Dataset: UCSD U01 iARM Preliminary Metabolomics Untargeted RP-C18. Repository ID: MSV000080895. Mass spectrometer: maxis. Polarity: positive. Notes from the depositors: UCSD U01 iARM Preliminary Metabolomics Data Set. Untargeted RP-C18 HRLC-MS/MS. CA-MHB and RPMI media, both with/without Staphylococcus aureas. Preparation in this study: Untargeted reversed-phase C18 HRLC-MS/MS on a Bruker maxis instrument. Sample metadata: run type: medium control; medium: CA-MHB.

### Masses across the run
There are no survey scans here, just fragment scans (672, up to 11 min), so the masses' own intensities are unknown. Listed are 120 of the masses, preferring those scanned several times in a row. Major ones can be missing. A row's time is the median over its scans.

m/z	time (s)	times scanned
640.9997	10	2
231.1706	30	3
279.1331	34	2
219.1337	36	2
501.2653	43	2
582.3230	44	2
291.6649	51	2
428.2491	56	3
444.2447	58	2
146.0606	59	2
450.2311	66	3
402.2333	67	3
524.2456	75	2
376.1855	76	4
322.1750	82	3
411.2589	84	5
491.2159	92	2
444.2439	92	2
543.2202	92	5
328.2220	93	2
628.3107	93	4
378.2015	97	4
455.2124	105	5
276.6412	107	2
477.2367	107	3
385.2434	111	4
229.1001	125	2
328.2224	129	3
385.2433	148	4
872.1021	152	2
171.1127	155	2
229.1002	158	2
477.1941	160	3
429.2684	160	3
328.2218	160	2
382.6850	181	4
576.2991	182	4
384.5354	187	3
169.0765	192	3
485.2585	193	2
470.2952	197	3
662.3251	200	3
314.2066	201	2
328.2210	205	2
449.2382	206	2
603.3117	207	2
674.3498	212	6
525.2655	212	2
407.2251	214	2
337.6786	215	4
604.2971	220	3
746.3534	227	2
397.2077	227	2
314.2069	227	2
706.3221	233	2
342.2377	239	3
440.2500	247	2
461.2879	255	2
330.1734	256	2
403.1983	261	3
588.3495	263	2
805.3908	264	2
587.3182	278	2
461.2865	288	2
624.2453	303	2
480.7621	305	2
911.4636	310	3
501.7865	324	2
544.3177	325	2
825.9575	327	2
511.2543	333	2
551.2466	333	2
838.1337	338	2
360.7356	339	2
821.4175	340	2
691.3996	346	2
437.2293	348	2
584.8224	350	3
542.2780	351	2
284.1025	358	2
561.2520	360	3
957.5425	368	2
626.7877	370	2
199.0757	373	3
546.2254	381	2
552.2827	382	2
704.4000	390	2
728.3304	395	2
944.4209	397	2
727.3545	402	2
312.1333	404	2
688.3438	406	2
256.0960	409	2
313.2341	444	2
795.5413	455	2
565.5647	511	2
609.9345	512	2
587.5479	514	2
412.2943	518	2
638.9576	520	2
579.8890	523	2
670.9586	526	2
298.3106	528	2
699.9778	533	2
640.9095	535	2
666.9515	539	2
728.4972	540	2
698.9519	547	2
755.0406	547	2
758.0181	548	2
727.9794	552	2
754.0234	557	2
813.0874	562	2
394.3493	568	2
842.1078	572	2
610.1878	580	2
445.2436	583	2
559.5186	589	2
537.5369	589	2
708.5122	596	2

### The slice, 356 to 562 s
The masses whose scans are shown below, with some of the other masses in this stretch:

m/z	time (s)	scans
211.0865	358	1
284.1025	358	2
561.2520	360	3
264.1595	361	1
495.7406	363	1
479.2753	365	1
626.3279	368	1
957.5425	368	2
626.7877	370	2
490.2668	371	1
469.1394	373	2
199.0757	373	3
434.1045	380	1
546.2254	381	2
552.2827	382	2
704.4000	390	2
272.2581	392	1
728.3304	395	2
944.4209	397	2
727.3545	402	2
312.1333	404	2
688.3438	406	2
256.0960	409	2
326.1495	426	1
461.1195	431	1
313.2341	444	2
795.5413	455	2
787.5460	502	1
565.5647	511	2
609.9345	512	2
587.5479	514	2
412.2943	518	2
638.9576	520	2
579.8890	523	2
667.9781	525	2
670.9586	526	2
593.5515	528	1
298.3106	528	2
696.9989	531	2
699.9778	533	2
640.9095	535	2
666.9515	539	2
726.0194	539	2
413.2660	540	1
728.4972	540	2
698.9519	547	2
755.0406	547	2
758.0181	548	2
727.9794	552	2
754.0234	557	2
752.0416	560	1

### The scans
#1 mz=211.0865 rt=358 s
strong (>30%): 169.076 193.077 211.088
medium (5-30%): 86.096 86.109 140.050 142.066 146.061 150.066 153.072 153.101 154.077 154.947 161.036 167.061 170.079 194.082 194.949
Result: Likely 1-acetyl beta carboline, CC(=O)c1nccc2c1[nH]c1ccccc12 (C13H10N2O, [M+H]+). Confidence 0.86. Likely class: Harmala alkaloids.
Assigned peaks:
  211.088 precursor
  193.077 C13H9N2+
  169.076 C11H9N2+
  167.061 C11H7N2+
  153.072 C12H9+
  146.061 C9H8NO+
  142.066 C10H8N+
  140.050 C10H6N+
Possible structures for C13H10N2O [M+H]+ (probability):
  1-acetyl beta carboline, CC(=O)c1nccc2c1[nH]c1ccccc12: 86%
  not listed: 14%

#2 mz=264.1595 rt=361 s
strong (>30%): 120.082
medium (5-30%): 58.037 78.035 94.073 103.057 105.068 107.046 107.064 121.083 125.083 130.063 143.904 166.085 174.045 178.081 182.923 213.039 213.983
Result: Tentatively Phe-C6:0, CCCCCC(=O)NC(Cc1ccccc1)C(=O)O or a related isomer (C15H21NO3, [M+H]+). Confidence 0.58. Likely class: Carboxylic acids and derivatives.
Assigned peaks:
  120.082 C8H10N+
  78.035 C5H4N+
Possible structures for C15H21NO3 [M+H]+ (probability):
  Phe-C6:0, CCCCCC(=O)NC(Cc1ccccc1)C(=O)O: 21%
  2-(4-methylpentanoylamino)-3-phenylpropanoic acid, CC(C)CCC(=O)NC(Cc1ccccc1)C(=O)O: 13%
  not listed: 66%

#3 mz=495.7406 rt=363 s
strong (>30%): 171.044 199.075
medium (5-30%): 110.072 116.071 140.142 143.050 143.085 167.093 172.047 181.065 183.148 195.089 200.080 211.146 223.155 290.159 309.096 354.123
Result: Small ions: 140.142 C9H18N+, 116.071 C5H10NO2+.

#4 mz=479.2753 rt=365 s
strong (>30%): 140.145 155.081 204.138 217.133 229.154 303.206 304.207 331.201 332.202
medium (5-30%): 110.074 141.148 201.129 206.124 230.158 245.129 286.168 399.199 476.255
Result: Small ions: 140.145 C9H18N+.

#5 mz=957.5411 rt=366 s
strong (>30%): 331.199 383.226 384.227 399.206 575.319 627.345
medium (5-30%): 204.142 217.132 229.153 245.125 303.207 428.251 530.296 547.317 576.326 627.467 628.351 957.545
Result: Ion C51H73N8O10+, likely [M+H]+ of C51H72N8O10; structure open. Confidence 0.76.

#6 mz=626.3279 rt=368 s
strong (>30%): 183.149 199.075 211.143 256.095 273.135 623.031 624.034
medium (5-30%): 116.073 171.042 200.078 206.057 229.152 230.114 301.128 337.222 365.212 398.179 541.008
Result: Ion C31H44N7O7+, likely [M+H]+ of C31H43N7O7; structure open. Confidence 0.89.
Assigned peaks:
  206.057 C9H8N3O3+
  183.149 C10H19N2O+

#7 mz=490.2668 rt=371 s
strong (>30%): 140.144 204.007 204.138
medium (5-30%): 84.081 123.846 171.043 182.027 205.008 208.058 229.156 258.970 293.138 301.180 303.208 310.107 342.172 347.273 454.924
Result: Small ions: 140.144 C9H18N+, 84.081 C5H10N+.

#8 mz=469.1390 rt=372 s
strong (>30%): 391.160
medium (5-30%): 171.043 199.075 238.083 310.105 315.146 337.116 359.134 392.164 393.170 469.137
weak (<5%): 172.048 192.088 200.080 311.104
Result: Ion formula probably C22H26N2NaO6S+. This ion alone may not settle the call.

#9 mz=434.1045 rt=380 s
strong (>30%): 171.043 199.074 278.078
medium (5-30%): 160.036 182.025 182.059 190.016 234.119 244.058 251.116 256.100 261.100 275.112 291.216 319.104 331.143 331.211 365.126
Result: Ranked ion formulas (unconfirmed): C22H21NNaO5S+, score 0.23.

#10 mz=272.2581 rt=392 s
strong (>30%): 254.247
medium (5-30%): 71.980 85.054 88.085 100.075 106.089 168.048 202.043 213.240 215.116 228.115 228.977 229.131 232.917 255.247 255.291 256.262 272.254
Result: The ion is C16H34NO2+. Confidence 0.93.
Assigned peaks:
  254.247 C16H32NO+
  100.075 C5H10NO+

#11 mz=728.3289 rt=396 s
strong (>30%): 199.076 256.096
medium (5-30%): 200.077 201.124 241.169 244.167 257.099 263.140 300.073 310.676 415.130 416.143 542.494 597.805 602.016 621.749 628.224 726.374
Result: Ranked ion formulas (unconfirmed): C38H50NO13+, score 0.17.

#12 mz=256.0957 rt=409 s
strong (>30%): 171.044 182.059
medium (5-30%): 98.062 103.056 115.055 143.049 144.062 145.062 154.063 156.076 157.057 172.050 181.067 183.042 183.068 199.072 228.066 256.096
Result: The ion is C15H14NO3+. Confidence 0.99.
Assigned peaks:
  256.096 precursor
  228.066 C13H10NO3+
  182.059 C12H8NO+
  181.067 C13H9O+
  171.044 C11H7O2+
  143.049 C10H7O+
  115.055 C9H7+
  103.056 C8H7+
  98.062 C5H8NO+

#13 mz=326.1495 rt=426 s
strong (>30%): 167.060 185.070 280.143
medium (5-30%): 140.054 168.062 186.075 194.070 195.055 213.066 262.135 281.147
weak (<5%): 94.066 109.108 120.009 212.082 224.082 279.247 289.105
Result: Ion C18H20N3O3+, likely [M+H]+ of C18H19N3O3; structure open. Confidence 0.95.
Assigned peaks:
  280.143 C17H18N3O+
  262.135 C17H16N3+
  224.082 C13H10N3O+
  213.066 C12H9N2O2+
  212.082 C12H10N3O+
  195.055 C12H7N2O+
  185.070 C11H9N2O+
  167.060 C11H7N2+
Possible structures for C18H19N3O3 [M+H]+ (probability):
  CCC(C)C(NC(=O)c1cc2c(cn1)[nH]c1ccccc12)C(=O)O: 12%
  CCC(C)C(NC(=O)c1nccc2c1[nH]c1ccccc12)C(=O)O (in silico): 9%
  CC(C)CC(NC(=O)c1cc2c(cn1)[nH]c1ccccc12)C(=O)O: 5%
  not listed: 74%

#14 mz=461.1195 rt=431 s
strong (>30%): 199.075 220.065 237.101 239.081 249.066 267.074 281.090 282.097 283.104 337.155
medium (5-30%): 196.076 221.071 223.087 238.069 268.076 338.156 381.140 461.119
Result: Ranked ion formulas (unconfirmed): C22H25N2O5S2+, score 0.11.

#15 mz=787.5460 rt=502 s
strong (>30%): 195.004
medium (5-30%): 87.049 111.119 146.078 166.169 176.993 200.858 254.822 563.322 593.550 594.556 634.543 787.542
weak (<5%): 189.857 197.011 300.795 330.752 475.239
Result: Ion C41H81NaO10P+, likely [M+Na]+ of C41H81O10P; structure open. Confidence 0.75. Likely class: Glycerophospholipids.
Assigned peaks:
  787.542 precursor
  195.004 C3H9NaO6P+
  111.119 C8H15+

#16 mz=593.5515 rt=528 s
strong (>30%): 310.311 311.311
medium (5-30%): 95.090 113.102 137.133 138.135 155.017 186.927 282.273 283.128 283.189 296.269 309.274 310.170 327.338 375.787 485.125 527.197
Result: Ion formula probably C38H73O4+. Much of the strong signal is not assigned to this ion.

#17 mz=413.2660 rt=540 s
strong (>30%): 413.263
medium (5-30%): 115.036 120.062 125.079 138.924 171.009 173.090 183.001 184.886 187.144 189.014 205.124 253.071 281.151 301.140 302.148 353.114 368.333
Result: Ion formula probably C24H38NaO4+.

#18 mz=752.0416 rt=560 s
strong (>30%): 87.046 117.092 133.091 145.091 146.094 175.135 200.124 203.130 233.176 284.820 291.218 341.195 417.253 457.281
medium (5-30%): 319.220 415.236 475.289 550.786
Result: Small ions: 87.046 C4H7O2+.

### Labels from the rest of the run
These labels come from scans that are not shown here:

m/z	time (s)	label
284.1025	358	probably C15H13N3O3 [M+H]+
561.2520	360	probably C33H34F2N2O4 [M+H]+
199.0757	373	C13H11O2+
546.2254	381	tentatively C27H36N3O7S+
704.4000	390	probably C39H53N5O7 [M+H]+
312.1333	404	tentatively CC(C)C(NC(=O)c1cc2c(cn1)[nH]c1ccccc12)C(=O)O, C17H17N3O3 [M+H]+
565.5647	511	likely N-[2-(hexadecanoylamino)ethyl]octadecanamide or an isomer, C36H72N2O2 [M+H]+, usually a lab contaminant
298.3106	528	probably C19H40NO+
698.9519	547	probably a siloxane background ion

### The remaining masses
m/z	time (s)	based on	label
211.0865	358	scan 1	likely 1-acetyl beta carboline, C13H10N2O [M+H]+
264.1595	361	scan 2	tentatively Phe-C6:0 or an isomer, C15H21NO3 [M+H]+
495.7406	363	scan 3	unlabelled
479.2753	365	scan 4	unlabelled
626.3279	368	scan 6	probably C31H43N7O7 [M+H]+
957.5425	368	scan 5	probably C51H72N8O10 [M+H]+
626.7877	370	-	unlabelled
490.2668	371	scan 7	unlabelled
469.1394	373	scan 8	tentatively C22H26N2NaO6S+
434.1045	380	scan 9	unlabelled
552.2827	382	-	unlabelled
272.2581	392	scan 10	C16H34NO2+
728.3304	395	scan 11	unlabelled
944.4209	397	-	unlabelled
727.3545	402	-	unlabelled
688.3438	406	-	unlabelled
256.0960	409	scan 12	C15H14NO3+
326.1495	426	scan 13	probably C18H19N3O3 [M+H]+
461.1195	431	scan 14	unlabelled
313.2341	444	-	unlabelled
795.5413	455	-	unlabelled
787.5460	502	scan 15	probably C41H81O10P [M+Na]+
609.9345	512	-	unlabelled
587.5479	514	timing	probably [M+Na]+ of the molecule that gives 565.5647 (likely N-[2-(hexadecanoylamino)ethyl]octadecanamide or an isomer), usually a lab contaminant
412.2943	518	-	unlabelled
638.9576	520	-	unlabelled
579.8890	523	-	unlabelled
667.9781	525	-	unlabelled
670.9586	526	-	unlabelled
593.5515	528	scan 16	tentatively C38H73O4+ (the spectrum may be mixed)
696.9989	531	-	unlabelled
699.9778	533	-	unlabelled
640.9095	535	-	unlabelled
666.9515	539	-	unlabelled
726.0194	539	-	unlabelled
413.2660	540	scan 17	tentatively C24H38NaO4+
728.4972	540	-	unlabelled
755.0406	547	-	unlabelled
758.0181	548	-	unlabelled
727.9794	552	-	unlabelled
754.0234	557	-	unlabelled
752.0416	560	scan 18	unlabelled

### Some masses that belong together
- At 511 s, 2 masses probably come from one molecule, likely N-[2-(hexadecanoylamino)ethyl]octadecanamide or an isomer (C36H72N2O2), usually a lab contaminant: 565.5647 [M+H]+ and 587.5479 [M+Na]+.